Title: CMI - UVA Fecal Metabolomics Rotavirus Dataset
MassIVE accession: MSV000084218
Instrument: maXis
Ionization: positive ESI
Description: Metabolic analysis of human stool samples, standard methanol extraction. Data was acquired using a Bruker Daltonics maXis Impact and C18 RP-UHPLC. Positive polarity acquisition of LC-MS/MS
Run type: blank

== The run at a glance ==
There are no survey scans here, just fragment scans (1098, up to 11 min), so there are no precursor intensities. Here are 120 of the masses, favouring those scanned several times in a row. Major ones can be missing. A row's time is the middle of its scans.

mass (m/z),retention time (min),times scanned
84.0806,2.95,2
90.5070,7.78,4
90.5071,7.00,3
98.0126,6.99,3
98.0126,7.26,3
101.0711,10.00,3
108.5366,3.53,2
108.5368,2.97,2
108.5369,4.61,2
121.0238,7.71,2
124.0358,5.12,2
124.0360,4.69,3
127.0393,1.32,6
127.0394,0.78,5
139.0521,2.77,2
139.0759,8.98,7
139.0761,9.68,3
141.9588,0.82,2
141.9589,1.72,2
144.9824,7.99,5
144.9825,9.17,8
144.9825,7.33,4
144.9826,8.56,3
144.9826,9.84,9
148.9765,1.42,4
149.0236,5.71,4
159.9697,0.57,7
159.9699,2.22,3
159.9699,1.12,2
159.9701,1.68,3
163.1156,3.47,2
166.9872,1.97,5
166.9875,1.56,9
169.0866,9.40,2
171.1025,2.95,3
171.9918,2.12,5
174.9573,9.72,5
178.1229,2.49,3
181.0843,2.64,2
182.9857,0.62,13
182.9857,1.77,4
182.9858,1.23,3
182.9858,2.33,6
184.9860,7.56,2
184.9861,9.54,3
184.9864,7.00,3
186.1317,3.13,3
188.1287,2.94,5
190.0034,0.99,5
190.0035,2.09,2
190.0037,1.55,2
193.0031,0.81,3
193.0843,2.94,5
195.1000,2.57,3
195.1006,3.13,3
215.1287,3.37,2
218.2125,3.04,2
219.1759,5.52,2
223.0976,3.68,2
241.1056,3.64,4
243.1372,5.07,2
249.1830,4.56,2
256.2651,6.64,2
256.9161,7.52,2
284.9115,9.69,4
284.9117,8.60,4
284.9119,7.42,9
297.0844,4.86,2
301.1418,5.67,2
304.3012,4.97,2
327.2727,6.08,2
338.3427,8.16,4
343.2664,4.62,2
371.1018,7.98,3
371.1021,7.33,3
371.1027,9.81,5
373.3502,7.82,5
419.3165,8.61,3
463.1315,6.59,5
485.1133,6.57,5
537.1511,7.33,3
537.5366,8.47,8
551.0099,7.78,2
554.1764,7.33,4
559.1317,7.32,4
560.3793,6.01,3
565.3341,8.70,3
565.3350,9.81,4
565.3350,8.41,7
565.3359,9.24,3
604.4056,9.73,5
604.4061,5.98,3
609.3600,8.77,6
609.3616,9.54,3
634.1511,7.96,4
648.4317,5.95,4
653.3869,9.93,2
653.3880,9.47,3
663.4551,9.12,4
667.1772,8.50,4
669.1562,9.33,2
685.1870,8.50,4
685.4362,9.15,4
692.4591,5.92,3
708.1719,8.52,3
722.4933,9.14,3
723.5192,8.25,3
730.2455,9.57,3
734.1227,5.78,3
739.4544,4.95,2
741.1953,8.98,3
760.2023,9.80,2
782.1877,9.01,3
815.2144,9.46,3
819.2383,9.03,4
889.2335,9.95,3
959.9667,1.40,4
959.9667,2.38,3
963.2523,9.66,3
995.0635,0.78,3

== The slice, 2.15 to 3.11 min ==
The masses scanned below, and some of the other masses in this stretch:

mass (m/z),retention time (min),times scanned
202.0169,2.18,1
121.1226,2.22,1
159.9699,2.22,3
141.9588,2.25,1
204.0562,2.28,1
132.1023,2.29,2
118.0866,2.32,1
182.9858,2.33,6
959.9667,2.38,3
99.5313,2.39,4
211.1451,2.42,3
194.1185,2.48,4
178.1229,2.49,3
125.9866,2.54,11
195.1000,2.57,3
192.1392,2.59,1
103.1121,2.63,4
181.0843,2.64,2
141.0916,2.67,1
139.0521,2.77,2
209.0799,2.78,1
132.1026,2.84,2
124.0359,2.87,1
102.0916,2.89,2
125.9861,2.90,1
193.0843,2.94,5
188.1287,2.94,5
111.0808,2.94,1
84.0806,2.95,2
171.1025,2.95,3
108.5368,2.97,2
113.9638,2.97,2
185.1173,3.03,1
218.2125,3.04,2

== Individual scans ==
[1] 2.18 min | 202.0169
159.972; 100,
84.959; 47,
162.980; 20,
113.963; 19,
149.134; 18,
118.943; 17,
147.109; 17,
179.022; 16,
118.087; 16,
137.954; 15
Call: Reads as inorganic or metal-containing ion. (p = 0.65)

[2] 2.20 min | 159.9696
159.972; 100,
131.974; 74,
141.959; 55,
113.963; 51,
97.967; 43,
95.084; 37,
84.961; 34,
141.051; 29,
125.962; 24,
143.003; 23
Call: Reads as inorganic or metal-containing ion. (p = 0.65)

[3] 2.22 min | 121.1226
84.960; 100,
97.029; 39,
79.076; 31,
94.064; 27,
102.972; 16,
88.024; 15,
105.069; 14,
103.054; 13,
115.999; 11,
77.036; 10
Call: Ion formula C6H17O2+; adduct and structure open. This ion alone may not settle the call. Some main peaks are unassigned, so the spectrum may be mixed.

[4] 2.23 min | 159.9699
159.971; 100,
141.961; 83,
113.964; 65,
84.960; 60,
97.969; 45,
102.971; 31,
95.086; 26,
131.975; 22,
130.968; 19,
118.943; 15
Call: Ion formula probably C4H2NO4S+. This scan alone may not settle the call.

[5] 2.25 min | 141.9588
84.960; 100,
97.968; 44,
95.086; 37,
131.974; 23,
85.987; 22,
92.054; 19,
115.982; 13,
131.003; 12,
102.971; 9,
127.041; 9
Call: Reads as inorganic or metal-containing ion. (p = 0.65)

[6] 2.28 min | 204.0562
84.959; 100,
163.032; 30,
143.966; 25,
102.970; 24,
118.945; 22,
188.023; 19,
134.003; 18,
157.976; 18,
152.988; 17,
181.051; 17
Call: No annotation.

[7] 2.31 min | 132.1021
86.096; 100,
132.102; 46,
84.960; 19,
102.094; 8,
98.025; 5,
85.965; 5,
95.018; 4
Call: Likely formula C6H13NO2 ([M+H]+, ion C6H14NO2+). (p = 0.97). Class: Carboxylic acids and derivatives.
Fragment ions:
86.096 C5H12N+
132.102 C6H14NO2+ precursor
Possible structures for C6H13NO2 [M+H]+ (probability):
Isoleucine, CCC(C)C(N)C(=O)O 0.15
Leucine, CC(C)CC(N)C(=O)O 0.05
none of these 0.80

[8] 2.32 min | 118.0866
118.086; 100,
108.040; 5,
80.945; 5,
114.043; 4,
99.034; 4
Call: Ion formula probably C5H12NO2+.

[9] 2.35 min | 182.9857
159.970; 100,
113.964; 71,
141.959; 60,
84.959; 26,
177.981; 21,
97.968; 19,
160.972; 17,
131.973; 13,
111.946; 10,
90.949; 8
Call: Reads as inorganic or metal-containing ion. (p = 0.80)

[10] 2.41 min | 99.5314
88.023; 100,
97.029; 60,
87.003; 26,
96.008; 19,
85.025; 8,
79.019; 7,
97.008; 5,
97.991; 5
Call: No confident match or formula.

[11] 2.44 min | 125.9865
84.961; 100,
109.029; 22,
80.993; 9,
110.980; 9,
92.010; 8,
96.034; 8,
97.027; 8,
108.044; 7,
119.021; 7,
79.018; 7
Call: Reads as inorganic or metal-containing ion. (p = 0.80)

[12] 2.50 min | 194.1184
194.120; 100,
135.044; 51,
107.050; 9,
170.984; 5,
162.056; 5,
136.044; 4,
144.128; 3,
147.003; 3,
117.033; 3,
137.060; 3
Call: Ion formula C11H16NO2+; adduct and structure open. (p = 0.99).
Fragment ions:
107.050 C7H7O+
135.044 C8H7O2+
137.060 C8H9O2+
194.120 C11H16NO2+ precursor

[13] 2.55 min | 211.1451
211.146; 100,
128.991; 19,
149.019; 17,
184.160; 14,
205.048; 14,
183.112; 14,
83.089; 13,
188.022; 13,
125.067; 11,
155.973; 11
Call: Ion formula probably C11H19N2O2+.

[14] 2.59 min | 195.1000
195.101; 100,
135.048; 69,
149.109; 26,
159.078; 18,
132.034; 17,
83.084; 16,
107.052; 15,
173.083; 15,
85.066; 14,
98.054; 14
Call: Losses from the precursor: 2 H2O to 159.078. Small ions: 85.066 C5H9O+.

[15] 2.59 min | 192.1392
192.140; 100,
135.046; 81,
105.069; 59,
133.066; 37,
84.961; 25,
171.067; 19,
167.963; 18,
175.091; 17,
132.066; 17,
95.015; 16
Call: Ion formula probably C12H18NO+. This ion alone may not settle the call. Some main peaks are unassigned, so the spectrum may be mixed.

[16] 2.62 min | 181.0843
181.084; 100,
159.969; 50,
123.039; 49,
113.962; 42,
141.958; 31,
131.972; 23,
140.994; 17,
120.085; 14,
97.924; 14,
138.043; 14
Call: Ion formula C8H14NaO3+; adduct and structure open. This ion alone may not settle the call. Some main peaks are unassigned, so the spectrum may be mixed.

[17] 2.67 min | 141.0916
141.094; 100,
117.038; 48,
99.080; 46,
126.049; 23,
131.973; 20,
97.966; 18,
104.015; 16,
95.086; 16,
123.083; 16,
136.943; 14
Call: Losses from the precursor: C2H2O to 99.080, CH2O2 to 95.086. Small ions: 95.086 C7H11+.

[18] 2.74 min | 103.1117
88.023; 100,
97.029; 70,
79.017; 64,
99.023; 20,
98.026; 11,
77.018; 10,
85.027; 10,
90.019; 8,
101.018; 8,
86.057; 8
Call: Ion formula C6H15O+; adduct and structure open. This scan alone may not settle the call. Some main peaks are unassigned, so the spectrum may be mixed.

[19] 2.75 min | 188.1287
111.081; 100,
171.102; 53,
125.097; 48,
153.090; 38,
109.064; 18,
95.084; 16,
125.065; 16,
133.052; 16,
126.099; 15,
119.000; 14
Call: Ion formula C9H18NO3+; adduct and structure open. (p = 1.00).
Fragment ions:
109.064 C7H9O+
111.081 C7H11O+
125.097 C8H13O+
153.090 C9H13O2+
171.102 C9H15O3+

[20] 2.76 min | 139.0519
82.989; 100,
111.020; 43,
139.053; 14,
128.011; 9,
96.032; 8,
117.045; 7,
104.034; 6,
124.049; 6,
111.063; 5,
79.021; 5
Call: Losses from the precursor: C2H4 to 111.020, C4H8 to 82.989. Candidate ion formulas, none certain: C4H12O3P+ 0.31.

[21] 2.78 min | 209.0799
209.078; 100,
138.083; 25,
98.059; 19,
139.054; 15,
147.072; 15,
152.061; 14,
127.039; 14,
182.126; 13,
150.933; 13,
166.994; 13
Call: Ion formula probably C9H14NaO4+. This scan alone may not settle the call. Some main peaks are unassigned, so the spectrum may be mixed.

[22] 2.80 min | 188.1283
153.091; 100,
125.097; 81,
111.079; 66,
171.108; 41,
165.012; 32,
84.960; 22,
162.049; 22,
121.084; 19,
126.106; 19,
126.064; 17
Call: Ion formula C9H18NO3+; adduct and structure open. Some main peaks are unassigned, so the spectrum may be mixed.

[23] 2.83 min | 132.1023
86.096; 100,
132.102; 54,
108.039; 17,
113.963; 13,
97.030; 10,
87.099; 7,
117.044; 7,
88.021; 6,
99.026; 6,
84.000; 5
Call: Likely formula C6H13NO2 ([M+H]+, ion C6H14NO2+). (p = 0.90). Class: Carboxylic acids and derivatives.
Fragment ions:
86.096 C5H12N+
132.102 C6H14NO2+ precursor
Possible structures for C6H13NO2 [M+H]+ (probability):
Leucine, CC(C)CC(N)C(=O)O 0.09
Isoleucine, CCC(C)C(N)C(=O)O 0.07
none of these 0.84

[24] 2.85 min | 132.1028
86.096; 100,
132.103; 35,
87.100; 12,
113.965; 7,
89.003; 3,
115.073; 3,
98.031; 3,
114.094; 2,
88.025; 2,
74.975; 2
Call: Likely formula C6H13NO2 ([M+H]+, ion C6H14NO2+). This scan alone may not settle the call. (p = 0.84).
Fragment ions:
86.096 C5H12N+
132.103 C6H14NO2+ precursor
Possible structures for C6H13NO2 [M+H]+ (probability):
Leucine, CC(C)CC(N)C(=O)O 0.08
Isoleucine, CCC(C)C(N)C(=O)O 0.07
none of these 0.85

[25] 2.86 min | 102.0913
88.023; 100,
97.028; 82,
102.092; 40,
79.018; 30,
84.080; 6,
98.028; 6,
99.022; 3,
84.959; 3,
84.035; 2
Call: Ion formula probably C5H12NO+. The call may need more than this one scan. Some main peaks are unassigned, so the spectrum may be mixed.

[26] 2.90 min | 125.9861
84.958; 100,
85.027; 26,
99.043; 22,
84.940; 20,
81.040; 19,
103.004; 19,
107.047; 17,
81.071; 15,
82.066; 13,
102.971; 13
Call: Unknown.

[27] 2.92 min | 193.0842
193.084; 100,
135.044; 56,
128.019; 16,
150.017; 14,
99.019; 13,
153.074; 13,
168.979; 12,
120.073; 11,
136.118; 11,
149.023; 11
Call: Ion formula C9H14NaO3+; adduct and structure open. This ion alone may not settle the call.

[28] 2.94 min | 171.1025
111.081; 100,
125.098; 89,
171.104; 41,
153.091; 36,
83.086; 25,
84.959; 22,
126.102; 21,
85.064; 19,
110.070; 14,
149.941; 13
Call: Likely formula C9H14O3 ([M+H]+, ion C9H15O3+).

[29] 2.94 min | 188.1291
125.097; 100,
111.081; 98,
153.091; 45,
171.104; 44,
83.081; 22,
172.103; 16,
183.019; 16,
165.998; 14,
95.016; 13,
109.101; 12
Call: Appears at about the same time as scan 28, and together they fit one molecule, C9H14O3, as [M+H]+ there and [M+NH4]+ here. That would make the ion C9H18NO3+.
Fragment ions:
109.101 C8H13+
111.081 C7H11O+
125.097 C8H13O+
153.091 C9H13O2+

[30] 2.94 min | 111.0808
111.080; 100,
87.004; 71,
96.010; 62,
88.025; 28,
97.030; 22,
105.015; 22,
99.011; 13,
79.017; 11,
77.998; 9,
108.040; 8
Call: Ion formula C7H11O+; adduct and structure open. Possibly formed in the source. Some main peaks are unassigned, so the spectrum may be mixed.

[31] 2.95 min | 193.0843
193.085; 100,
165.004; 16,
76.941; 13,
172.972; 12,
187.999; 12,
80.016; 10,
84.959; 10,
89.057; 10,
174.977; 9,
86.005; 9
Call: Comes out with scan 28, and the two masses fit one molecule, C9H14O3, as [M+H]+ there and [M+Na]+ here. So this ion is probably C9H14NaO3+.

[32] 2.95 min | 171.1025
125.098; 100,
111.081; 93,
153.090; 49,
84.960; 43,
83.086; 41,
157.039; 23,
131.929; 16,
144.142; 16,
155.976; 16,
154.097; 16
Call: Likely formula C9H14O3 ([M+H]+, ion C9H15O3+).

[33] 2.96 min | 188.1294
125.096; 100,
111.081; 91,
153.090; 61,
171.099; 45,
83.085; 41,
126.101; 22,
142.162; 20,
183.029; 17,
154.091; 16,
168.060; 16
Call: Elutes with scan 28, and the two masses fit one molecule, C9H14O3, as [M+H]+ there and [M+NH4]+ here. That would make the ion C9H18NO3+.

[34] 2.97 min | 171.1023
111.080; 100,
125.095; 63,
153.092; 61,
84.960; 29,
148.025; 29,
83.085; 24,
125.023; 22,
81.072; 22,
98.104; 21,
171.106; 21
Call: Likely formula C9H14O3 ([M+H]+, ion C9H15O3+).

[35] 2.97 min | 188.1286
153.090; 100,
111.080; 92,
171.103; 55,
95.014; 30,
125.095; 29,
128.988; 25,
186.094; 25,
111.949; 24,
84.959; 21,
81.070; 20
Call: Elutes with scan 28, and the two masses fit one molecule, C9H14O3, as [M+H]+ there and [M+NH4]+ here. The ion is then C9H18NO3+.

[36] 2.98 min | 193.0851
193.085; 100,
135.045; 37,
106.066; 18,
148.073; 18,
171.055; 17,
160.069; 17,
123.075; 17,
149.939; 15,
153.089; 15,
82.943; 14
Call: Comes out with scan 28, and together they fit one molecule, C9H14O3, as [M+H]+ there and [M+Na]+ here. The ion is then C9H14NaO3+.

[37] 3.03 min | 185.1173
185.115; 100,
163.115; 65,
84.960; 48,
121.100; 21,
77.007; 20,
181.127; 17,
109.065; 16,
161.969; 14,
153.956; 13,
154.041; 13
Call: Losses from the precursor: CH2O2 + H2O to 121.100.

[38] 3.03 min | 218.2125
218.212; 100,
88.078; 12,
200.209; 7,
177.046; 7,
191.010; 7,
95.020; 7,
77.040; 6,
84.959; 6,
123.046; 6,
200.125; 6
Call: Ion formula probably C12H28NO2+.

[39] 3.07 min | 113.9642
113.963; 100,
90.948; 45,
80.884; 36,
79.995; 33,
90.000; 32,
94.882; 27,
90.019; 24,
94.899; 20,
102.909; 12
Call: Reads as inorganic or metal-containing ion. (p = 0.65)

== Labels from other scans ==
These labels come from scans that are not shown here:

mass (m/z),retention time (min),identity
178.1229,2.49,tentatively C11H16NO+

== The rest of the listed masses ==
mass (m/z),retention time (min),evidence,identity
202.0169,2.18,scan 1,probably an inorganic or metal-containing ion
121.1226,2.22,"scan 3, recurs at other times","probably C6H17O2+ (the spectrum may be mixed) (perhaps background, or a peak's tail)"
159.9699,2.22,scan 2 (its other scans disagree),probably an inorganic or metal-containing ion
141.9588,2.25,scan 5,probably an inorganic or metal-containing ion
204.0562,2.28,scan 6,unlabelled
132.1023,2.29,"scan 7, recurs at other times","probably C6H13NO2 [M+H]+ (perhaps background, or a peak's tail)"
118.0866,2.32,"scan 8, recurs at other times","tentatively C5H12NO2+ (perhaps background, or a peak's tail)"
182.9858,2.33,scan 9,probably an inorganic or metal-containing ion
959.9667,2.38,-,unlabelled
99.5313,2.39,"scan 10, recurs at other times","unlabelled (perhaps background, or a peak's tail)"
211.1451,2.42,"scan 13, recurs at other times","tentatively C11H19N2O2+ (perhaps background, or a peak's tail)"
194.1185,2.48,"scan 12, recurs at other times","C11H16NO2+ (perhaps background, or a peak's tail)"
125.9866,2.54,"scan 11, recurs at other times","probably an inorganic or metal-containing ion (perhaps background, or a peak's tail)"
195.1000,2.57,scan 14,unlabelled
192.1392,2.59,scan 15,tentatively C12H18NO+ (the spectrum may be mixed)
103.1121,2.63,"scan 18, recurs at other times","probably C6H15O+ (the spectrum may be mixed) (perhaps background, or a peak's tail)"
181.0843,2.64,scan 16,probably C8H14NaO3+ (the spectrum may be mixed)
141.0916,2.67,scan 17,unlabelled
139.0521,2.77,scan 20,unlabelled
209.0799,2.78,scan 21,tentatively C9H14NaO4+ (the spectrum may be mixed)
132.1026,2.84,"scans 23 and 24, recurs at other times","probably C6H13NO2 [M+H]+ (perhaps background, or a peak's tail)"
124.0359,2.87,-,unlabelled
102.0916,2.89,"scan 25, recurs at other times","tentatively C5H12NO+ (the spectrum may be mixed) (perhaps background, or a peak's tail)"
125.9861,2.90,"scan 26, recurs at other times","unlabelled (perhaps background, or a peak's tail)"
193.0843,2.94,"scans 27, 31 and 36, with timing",probably [M+Na]+ of the molecule that gives 171.1025 (C9H14O3)
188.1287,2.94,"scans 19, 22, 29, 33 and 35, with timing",probably [M+NH4]+ of the molecule that gives 171.1025 (C9H14O3)
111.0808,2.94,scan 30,probably C7H11O+ (the spectrum may be mixed)
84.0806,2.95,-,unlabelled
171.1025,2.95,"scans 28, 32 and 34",probably C9H14O3 [M+H]+
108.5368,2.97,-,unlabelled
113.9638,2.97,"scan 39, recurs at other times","probably an inorganic or metal-containing ion (perhaps background, or a peak's tail)"
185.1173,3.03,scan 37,unlabelled
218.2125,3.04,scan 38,tentatively C12H28NO2+

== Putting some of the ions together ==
- At 2.95 min, 3 masses probably come from one molecule, C9H14O3: 171.1025 [M+H]+, 193.0843 [M+Na]+ and 188.1287 [M+NH4]+.